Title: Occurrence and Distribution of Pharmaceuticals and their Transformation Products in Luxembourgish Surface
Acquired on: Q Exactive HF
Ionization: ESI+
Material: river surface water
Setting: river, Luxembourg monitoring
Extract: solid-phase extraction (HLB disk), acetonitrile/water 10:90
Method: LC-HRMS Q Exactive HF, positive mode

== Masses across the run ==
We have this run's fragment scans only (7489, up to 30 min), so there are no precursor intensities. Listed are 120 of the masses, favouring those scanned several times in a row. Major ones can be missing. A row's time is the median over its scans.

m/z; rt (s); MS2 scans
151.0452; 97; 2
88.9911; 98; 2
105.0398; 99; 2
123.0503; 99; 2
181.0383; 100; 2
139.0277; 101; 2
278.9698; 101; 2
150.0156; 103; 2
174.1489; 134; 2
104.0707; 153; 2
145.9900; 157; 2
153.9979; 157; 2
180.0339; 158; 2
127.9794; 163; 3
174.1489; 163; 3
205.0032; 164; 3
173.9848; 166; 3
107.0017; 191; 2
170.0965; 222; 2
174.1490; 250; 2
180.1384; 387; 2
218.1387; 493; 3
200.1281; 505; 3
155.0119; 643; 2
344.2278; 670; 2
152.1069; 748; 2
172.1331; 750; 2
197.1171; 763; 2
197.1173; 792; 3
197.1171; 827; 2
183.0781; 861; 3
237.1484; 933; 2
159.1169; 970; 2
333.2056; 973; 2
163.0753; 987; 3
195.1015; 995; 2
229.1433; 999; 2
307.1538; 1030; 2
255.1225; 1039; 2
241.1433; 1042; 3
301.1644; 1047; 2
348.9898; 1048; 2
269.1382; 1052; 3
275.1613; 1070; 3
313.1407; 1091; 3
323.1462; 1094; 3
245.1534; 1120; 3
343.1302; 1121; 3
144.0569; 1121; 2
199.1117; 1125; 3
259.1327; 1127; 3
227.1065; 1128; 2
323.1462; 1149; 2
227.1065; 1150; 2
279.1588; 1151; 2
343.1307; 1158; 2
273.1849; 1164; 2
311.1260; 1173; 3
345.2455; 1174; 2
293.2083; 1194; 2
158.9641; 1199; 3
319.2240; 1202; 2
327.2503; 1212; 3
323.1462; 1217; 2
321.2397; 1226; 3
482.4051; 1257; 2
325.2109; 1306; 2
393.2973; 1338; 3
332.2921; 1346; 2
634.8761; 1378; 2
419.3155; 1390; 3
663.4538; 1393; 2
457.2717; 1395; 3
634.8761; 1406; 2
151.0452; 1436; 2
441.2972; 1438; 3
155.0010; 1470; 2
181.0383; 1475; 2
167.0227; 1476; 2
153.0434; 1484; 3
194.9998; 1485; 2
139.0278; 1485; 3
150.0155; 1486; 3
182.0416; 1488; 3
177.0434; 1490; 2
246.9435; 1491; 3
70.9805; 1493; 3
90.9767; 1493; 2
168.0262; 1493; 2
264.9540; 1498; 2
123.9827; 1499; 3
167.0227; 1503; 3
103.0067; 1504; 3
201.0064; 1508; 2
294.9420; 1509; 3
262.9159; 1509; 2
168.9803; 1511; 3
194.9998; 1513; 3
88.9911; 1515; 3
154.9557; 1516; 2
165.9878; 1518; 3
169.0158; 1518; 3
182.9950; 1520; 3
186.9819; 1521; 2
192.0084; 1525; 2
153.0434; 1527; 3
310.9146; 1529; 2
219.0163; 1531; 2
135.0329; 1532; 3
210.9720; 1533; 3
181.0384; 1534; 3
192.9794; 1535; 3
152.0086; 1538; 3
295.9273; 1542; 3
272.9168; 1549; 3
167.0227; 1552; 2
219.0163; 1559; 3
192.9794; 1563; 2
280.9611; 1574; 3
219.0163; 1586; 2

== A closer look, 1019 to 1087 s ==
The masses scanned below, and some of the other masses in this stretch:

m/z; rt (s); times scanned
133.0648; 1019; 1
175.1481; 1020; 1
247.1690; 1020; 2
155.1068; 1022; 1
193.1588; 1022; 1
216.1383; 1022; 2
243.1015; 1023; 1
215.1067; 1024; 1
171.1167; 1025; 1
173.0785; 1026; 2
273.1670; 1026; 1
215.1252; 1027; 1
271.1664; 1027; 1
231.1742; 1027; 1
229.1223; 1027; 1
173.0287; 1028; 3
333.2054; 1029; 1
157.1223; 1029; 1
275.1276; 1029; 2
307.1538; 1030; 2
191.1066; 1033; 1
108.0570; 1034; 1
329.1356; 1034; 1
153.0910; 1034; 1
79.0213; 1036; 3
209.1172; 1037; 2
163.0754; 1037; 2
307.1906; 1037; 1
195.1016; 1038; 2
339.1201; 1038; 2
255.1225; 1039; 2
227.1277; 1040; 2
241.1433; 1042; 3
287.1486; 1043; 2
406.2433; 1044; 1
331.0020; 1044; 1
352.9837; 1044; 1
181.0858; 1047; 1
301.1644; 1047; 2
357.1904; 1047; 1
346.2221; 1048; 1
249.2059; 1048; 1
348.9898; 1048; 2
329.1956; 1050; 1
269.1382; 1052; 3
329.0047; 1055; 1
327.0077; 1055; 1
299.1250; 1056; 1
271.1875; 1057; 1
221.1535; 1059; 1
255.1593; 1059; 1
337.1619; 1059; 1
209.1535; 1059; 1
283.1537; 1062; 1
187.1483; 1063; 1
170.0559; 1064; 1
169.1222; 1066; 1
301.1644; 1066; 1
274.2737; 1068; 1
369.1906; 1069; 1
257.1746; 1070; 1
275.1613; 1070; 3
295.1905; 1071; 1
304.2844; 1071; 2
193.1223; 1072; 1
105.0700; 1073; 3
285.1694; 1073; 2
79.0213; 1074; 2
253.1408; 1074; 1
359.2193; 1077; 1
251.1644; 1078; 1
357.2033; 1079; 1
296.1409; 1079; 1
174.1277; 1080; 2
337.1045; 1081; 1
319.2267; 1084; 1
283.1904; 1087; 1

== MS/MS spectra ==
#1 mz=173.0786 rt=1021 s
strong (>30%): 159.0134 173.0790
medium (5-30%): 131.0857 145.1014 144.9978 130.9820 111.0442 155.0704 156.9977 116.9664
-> Ion formula probably C6H14NaO4+. Another ion of the same compound would help confirm this.

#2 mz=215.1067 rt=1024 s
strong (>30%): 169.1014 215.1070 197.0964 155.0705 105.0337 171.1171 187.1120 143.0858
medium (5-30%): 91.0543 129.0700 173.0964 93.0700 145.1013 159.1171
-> Ion formula C14H15O2+; adduct and structure open. Confidence 0.99.
Chance of each structure for C14H14O2 [M+H]+:
  4-methyl-2-phenyl-3-prop-2-enyl-2H-furan-5-one, C=CCC1=C(C)C(=O)OC1c1ccccc1 7%
  3-phenyl-4,5,6,7-tetrahydro-3H-2-benzofuran-1-one, O=C1OC(c2ccccc2)C2=C1CCCC2 3%
  something else 90%
Peaks:
  91.0543: C7H7+
  93.0700: C7H9+
  105.0337: C7H5O+
  129.0700: C10H9+ (loss of C4H6O2)
  143.0858: C11H11+ (loss of C3H4O2)
  145.1013: C11H13+ (loss of C3H2O2)
  159.1171: C12H15+ (loss of C2O2)
  169.1014: C13H13+ (loss of CH2O2)
  171.1171: C13H15+ (loss of CO2)
  173.0964: C12H13O+ (loss of C2H2O)
  187.1120: C13H15O+ (loss of CO)
  197.0964: C14H13O+ (loss of H2O)
  215.1070: C14H15O2+ precursor

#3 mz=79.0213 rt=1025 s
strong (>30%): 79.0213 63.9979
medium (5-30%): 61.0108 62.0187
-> C2H6OS, seen as [M+H]+; assigned to Dimethyl sulfoxide, C[S+](C)[O-]. Confidence 0.90.
Chance of each structure for C2H6OS [M+H]+:
  Dimethyl sulfoxide, C[S+](C)[O-] 90%
  something else 10%
Peaks:
  61.0108: C2H5S+ (loss of H2O)
  79.0213: C2H7OS+ precursor

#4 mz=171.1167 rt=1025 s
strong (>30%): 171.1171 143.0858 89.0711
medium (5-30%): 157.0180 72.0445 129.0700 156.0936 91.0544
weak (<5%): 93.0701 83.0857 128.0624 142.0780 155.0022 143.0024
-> Ion formula probably C13H15+. Confidence 0.51.
Peaks:
  83.0857: C6H11+ (loss of C7H4)
  91.0544: C7H7+ (loss of C6H8)
  93.0701: C7H9+ (loss of C6H6)
  129.0700: C10H9+ (loss of C3H6)
  143.0858: C11H11+ (loss of C2H4)
  156.0936: C12H12+•
  171.1171: C13H15+ precursor

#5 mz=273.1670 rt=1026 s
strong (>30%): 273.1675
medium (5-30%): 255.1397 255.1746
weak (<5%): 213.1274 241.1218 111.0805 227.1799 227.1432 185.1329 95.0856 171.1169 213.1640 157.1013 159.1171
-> Fragments with one fitting formula: 171.1169 C13H15+, 159.1171 C12H15+, 157.1013 C12H13+, 95.0856 C7H11+.

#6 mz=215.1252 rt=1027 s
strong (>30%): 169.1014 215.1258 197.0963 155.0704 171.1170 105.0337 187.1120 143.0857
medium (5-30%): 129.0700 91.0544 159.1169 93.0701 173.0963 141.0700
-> No confident match or formula.

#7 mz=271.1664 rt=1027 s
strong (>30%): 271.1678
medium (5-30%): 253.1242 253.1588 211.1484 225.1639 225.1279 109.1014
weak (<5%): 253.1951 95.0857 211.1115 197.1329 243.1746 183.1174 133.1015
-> C16H24NaO2+; most likely C16H24O2 as [M+Na]+. No structure assigned. Another ion of the same compound would help confirm this. Confidence 0.74.
Peaks:
  95.0857: C7H11+
  109.1014: C8H13+
  133.1015: C10H13+
  183.1174: C14H15+
  197.1329: C15H17+
  211.1484: C16H19+
  271.1678: C16H24NaO2+ precursor

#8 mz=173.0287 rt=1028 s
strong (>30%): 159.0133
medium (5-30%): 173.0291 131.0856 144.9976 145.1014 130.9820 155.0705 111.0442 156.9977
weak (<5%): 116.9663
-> Fragments with one fitting formula: 111.0442 C6H7O2+.

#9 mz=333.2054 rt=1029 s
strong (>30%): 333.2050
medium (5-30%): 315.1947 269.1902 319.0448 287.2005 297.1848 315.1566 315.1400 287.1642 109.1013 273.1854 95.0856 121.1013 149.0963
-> C20H29O4+; most likely C20H28O4 as [M+H]+. No structure assigned. Confidence 0.84.
Peaks:
  95.0856: C7H11+
  109.1013: C8H13+
  121.1013: C9H13+
  149.0963: C10H13O+
  269.1902: C19H25O+ (loss of CH2O2 + H2O)
  273.1854: C18H25O2+ (loss of C2H4O2)
  287.1642: C18H23O3+ (loss of C2H6O)
  287.2005: C19H27O2+ (loss of CH2O2)
  297.1848: C20H25O2+ (loss of 2 H2O)
  315.1947: C20H27O3+ (loss of H2O)
  333.2050: C20H29O4+ precursor

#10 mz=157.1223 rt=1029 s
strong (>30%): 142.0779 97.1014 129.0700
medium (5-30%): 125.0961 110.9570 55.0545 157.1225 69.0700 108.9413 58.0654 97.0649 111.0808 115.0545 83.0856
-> C9H17O2+; most likely C9H16O2 as [M+H]+. No structure assigned.

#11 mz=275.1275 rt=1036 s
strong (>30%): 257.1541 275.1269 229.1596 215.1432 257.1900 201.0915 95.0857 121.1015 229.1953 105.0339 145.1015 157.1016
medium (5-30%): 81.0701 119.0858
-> Ion formula C16H19O4+; adduct and structure open. Confidence 0.97.
Peaks:
  81.0701: C6H9+
  95.0857: C7H11+
  105.0339: C7H5O+
  119.0858: C9H11+
  121.1015: C9H13+
  145.1015: C11H13+
  157.1016: C12H13+
  201.0915: C13H13O2+ (loss of C3H6O2)
  275.1269: C16H19O4+ precursor

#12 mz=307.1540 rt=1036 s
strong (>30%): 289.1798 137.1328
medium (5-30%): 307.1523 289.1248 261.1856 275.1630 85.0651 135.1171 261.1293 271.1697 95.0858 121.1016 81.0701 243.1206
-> Ion formula probably C17H23O5+. A better scan would help confirm this.

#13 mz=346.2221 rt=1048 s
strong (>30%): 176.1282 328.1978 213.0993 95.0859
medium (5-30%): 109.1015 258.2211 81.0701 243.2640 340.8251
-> Fragments with one fitting formula: 109.1015 C8H13+, 95.0859 C7H11+, 81.0701 C6H9+.

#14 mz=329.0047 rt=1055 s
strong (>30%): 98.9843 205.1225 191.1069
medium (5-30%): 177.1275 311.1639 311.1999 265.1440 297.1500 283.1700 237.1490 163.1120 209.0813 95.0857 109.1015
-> Ion formula C10H14KN2O4S2+; adduct and structure open. A better scan would help confirm this.

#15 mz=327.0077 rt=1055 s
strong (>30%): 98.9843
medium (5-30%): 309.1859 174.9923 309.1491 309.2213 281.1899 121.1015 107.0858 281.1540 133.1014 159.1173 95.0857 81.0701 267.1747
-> C9H19Cl3O4P+; most likely C9H18Cl3O4P as [M+H]+. No structure assigned. Confidence 0.82.
Chance of each structure for C9H18Cl3O4P [M+H]+:
  Tris(1-chloro-2-propyl)phosphate, CC(CCl)OP(=O)(OC(C)CCl)OC(C)CCl 10%
  Tris(2-chloropropyl) phosphate, CC(Cl)COP(=O)(OCC(C)Cl)OCC(C)Cl 8%
  something else 82%
Peaks:
  81.0701: C6H9+
  95.0857: C7H11+
  107.0858: C8H11+
  121.1015: C9H13+

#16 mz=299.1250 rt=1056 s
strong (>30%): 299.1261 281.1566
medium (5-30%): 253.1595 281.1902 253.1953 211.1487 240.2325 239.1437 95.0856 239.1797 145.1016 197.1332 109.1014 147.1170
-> Ion formula C16H20NaO4+; adduct and structure open. Another ion of the same compound would help confirm this.

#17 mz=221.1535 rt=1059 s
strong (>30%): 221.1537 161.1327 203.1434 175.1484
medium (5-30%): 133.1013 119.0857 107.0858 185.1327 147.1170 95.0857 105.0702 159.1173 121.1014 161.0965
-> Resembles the [M+H-H2O]+ spectrum of Walleminone (C=C1CC(O)C(O)C(C)C(=O)CC2C1CC2(C)C, m/z 235.1693); the precursor differs by -CH2. That gives C14H21O2+. The scaffold is a hypothesis.
Peaks:
  95.0857: C7H11+
  105.0702: C8H9+
  107.0858: C8H11+
  119.0857: C9H11+
  121.1014: C9H13+
  133.1013: C10H13+ (loss of C4H8O2)
  147.1170: C11H15+ (loss of C3H6O2)
  159.1173: C12H15+ (loss of C2H6O2)
  161.0965: C11H13O+ (loss of C3H8O)
  161.1327: C12H17+ (loss of C2H4O2)
  175.1484: C13H19+ (loss of CH2O2)
  185.1327: C14H17+ (loss of 2 H2O)
  203.1434: C14H19O+ (loss of H2O)
  221.1537: C14H21O2+ precursor

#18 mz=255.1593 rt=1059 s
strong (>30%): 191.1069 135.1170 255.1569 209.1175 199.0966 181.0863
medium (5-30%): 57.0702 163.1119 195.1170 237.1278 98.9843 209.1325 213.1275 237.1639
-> C14H23O4+; most likely C14H22O4 as [M+H]+. No structure assigned. Confidence 0.92.
Peaks:
  57.0702: C4H9+
  135.1170: C10H15+
  163.1119: C11H15O+ (loss of C3H8O3)
  181.0863: C10H13O3+ (loss of C4H10O)
  191.1069: C12H15O2+
  199.0966: C10H15O4+ (loss of C4H8)
  209.1175: C12H17O3+ (loss of C2H6O)
  255.1569: C14H23O4+ precursor

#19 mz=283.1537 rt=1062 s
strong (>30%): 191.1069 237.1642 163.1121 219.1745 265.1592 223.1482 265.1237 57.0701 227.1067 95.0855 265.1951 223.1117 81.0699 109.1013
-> Ion formula C15H23O5+; adduct and structure open. A better scan would help confirm this.

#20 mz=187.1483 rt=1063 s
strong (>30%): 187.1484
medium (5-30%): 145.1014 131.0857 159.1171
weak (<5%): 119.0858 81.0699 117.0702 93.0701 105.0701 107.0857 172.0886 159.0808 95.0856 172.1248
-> Ion formula C14H19+; adduct and structure open. Confidence 1.00.
Peaks:
  81.0699: C6H9+
  93.0701: C7H9+ (loss of C7H10)
  95.0856: C7H11+ (loss of C7H8)
  105.0701: C8H9+ (loss of C6H10)
  107.0857: C8H11+ (loss of C6H8)
  117.0702: C9H9+ (loss of C5H10)
  119.0858: C9H11+ (loss of C5H8)
  131.0857: C10H11+ (loss of C4H8)
  145.1014: C11H13+ (loss of C3H6)
  159.1171: C12H15+ (loss of C2H4)
  187.1484: C14H19+ precursor

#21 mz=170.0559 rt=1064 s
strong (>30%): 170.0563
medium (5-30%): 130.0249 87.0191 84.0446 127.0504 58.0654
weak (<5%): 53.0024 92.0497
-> Ion formula C6H8N3O3+; adduct and structure open. Confidence 1.00.
Peaks:
  53.0024: C3HO+
  58.0654: C3H8N+
  84.0446: C4H6NO+ (loss of C2H2N2O2)
  87.0191: C2H3N2O2+ (loss of C4H5NO)
  127.0504: C5H7N2O2+ (loss of HNCO)
  130.0249: C3H4N3O3+ (loss of C3H4)
  170.0563: C6H8N3O3+ precursor

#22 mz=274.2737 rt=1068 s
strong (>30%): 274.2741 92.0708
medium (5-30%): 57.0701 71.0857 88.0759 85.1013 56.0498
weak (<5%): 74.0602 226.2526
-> C16H36NO2+; most likely C16H35NO2 as [M+H]+. No structure assigned. Confidence 0.76.
Peaks:
  56.0498: C3H6N+
  57.0701: C4H9+
  71.0857: C5H11+
  74.0602: C3H8NO+
  85.1013: C6H13+
  88.0759: C4H10NO+
  92.0708: C3H10NO2+
  226.2526: C15H32N+ (loss of CH4O2)
  274.2741: C16H36NO2+ precursor

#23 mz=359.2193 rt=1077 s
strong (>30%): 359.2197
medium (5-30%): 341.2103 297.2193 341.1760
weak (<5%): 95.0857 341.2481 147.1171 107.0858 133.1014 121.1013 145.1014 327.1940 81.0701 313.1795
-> C20H32NaO4+; most likely C20H32O4 as [M+Na]+. No structure assigned. Confidence 0.97.
Peaks:
  81.0701: C6H9+
  95.0857: C7H11+
  107.0858: C8H11+
  121.1013: C9H13+
  133.1014: C10H13+
  145.1014: C11H13+
  147.1171: C11H15+
  297.2193: C19H30NaO+ (loss of CH2O3)
  313.1795: C18H26NaO3+ (loss of C2H6O)
  327.1940: C19H28NaO3+ (loss of CH4O)
  341.2103: C20H30NaO3+ (loss of H2O)
  359.2197: C20H32NaO4+ precursor

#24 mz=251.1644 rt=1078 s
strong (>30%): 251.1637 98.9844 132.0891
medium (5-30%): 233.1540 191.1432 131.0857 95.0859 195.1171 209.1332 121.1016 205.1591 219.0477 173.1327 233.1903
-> Ion formula C15H23O3+; adduct and structure open. Confidence 0.99.
Peaks:
  95.0859: C7H11+
  121.1016: C9H13+
  131.0857: C10H11+
  173.1327: C13H17+ (loss of C2H6O3)
  191.1432: C13H19O+ (loss of C2H4O2)
  205.1591: C14H21O+ (loss of CH2O2)
  233.1540: C15H21O2+ (loss of H2O)
  251.1637: C15H23O3+ precursor

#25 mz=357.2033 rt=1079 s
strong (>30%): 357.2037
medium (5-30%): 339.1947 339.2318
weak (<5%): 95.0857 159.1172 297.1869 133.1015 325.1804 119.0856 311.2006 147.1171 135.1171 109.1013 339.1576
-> C20H30NaO4+; most likely C20H30O4 as [M+Na]+. No structure assigned. Confidence 0.81.
Peaks:
  95.0857: C7H11+
  109.1013: C8H13+
  119.0856: C9H11+
  133.1015: C10H13+
  135.1171: C10H15+
  147.1171: C11H15+
  159.1172: C12H15+
  297.1869: C20H25O2+
  339.1947: C20H28NaO3+ (loss of H2O)
  357.2037: C20H30NaO4+ precursor

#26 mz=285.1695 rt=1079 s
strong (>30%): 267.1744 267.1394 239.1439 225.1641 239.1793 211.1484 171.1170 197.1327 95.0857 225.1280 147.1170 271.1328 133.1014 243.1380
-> Ion formula probably C15H25O5+. This spectrum alone may not be enough to confirm it.

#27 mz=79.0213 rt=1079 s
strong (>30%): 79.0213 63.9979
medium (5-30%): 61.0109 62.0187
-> C2H6OS, seen as [M+H]+; assigned to Dimethyl sulfoxide, C[S+](C)[O-]. Confidence 0.90.
Chance of each structure for C2H6OS [M+H]+:
  Dimethyl sulfoxide, C[S+](C)[O-] 90%
  something else 10%
Peaks:
  61.0109: C2H5S+ (loss of H2O)
  79.0213: C2H7OS+ precursor

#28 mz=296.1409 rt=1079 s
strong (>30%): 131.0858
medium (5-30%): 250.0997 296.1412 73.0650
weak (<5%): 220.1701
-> Putatively Pethoxamid (C16H22ClNO2, [M+H]+): CCOCCN(C(=O)CCl)C(=C(C)C)c1ccccc1 Regioisomers cannot be ruled out by MS2.
Peaks:
  73.0650: C4H9O+
  131.0858: C10H11+
  220.1701: C14H22NO+ (loss of C2HClO)
  250.0997: C14H17ClNO+ (loss of C2H6O)
  296.1412: C16H23ClNO2+ precursor

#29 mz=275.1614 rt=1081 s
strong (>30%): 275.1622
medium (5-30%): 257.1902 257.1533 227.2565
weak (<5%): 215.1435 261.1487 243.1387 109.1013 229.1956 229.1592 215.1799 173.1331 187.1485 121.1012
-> Ion formula probably C15H24NaO3+. Another ion of the same compound would help confirm this. Confidence 0.73.
Peaks:
  109.1013: C8H13+
  121.1012: C9H13+
  173.1331: C13H17+
  187.1485: C14H19+
  215.1435: C15H19O+
  275.1622: C15H24NaO3+ precursor

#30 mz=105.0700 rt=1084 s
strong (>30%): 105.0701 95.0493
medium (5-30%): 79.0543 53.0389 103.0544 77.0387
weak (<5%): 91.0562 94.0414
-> Ion formula C8H9+; adduct and structure open.

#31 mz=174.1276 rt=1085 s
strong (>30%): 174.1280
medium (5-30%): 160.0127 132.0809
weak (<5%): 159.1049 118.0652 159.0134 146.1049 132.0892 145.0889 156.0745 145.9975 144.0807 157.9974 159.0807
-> C12H16N+; most likely C12H15N as [M+H]+. No structure assigned.

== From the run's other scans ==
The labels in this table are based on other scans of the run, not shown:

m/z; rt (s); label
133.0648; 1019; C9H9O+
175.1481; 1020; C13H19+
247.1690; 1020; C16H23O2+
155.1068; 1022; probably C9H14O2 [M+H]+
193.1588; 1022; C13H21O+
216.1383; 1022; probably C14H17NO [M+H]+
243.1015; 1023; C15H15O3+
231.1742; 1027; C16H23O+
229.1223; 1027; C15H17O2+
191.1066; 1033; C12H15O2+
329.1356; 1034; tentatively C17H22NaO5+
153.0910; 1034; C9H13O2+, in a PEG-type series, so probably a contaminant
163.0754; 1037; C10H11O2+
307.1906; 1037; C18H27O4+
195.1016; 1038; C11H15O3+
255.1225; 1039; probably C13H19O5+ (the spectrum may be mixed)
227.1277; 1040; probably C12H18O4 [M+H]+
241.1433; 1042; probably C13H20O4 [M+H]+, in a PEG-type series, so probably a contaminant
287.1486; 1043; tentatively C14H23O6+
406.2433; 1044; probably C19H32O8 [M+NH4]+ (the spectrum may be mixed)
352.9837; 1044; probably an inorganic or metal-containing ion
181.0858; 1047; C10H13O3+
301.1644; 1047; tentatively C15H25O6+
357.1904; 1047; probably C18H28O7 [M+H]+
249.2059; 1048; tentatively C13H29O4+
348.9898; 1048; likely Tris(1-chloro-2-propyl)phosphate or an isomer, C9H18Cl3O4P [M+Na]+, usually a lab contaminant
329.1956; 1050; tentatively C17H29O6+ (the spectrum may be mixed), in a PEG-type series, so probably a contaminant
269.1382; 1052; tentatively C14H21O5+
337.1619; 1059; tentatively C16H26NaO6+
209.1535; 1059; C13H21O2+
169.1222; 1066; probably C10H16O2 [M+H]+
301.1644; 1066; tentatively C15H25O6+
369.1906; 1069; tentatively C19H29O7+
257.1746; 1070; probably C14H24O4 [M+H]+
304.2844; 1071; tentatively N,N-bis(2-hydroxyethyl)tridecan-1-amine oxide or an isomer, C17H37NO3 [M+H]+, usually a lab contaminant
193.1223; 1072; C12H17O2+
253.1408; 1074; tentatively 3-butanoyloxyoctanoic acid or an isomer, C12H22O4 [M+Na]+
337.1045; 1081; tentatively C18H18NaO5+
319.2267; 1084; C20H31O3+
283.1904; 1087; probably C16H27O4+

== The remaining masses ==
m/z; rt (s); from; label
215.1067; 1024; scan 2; C14H15O2+
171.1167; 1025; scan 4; tentatively C13H15+
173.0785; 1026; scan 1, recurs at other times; tentatively C6H14NaO4+ (perhaps background, or a peak's tail)
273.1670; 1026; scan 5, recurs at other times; unassigned (perhaps background, or a peak's tail)
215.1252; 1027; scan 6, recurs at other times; unassigned (perhaps background, or a peak's tail)
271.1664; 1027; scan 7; probably C16H24O2 [M+Na]+
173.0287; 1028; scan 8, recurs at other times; unassigned (perhaps background, or a peak's tail)
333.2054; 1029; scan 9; probably C20H28O4 [M+H]+
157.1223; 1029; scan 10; probably C9H16O2 [M+H]+
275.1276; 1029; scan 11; C16H19O4+
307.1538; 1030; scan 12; tentatively C17H23O5+
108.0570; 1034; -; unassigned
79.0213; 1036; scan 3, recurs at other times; Dimethyl sulfoxide, C2H6OS [M+H]+, usually a lab contaminant (perhaps background, or a peak's tail)
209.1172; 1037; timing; probably [M+H-H2O]+ of the molecule that gives 227.1277 (C12H18O4)
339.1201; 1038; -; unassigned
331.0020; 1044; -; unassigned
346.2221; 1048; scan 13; unassigned
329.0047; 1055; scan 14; probably C10H14KN2O4S2+
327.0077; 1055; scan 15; probably C9H18Cl3O4P [M+H]+
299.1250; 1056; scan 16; probably C16H20NaO4+
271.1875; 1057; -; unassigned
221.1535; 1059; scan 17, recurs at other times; C14H21O2+ (perhaps background, or a peak's tail)
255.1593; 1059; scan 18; probably C14H22O4 [M+H]+
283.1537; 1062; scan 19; probably C15H23O5+
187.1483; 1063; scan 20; C14H19+
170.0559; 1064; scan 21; C6H8N3O3+
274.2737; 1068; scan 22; probably C16H35NO2 [M+H]+
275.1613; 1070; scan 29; tentatively C15H24NaO3+
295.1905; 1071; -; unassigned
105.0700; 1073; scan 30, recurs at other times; probably C8H9+ (perhaps background, or a peak's tail)
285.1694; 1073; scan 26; tentatively C15H25O5+, in a PEG-type series, so probably a contaminant
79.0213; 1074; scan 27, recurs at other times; Dimethyl sulfoxide, C2H6OS [M+H]+, usually a lab contaminant (perhaps background, or a peak's tail)
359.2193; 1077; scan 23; probably C20H32O4 [M+Na]+
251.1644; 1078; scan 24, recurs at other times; C15H23O3+ (perhaps background, or a peak's tail)
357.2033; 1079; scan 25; probably C20H30O4 [M+Na]+
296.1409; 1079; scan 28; putatively Pethoxamid, C16H22ClNO2 [M+H]+
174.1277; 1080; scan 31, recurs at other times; probably C12H15N [M+H]+ (perhaps background, or a peak's tail)

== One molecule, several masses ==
- At 1040 s, 2 masses probably come from one molecule, C12H18O4: 227.1277 [M+H]+ and 209.1172 [M+H-H2O]+.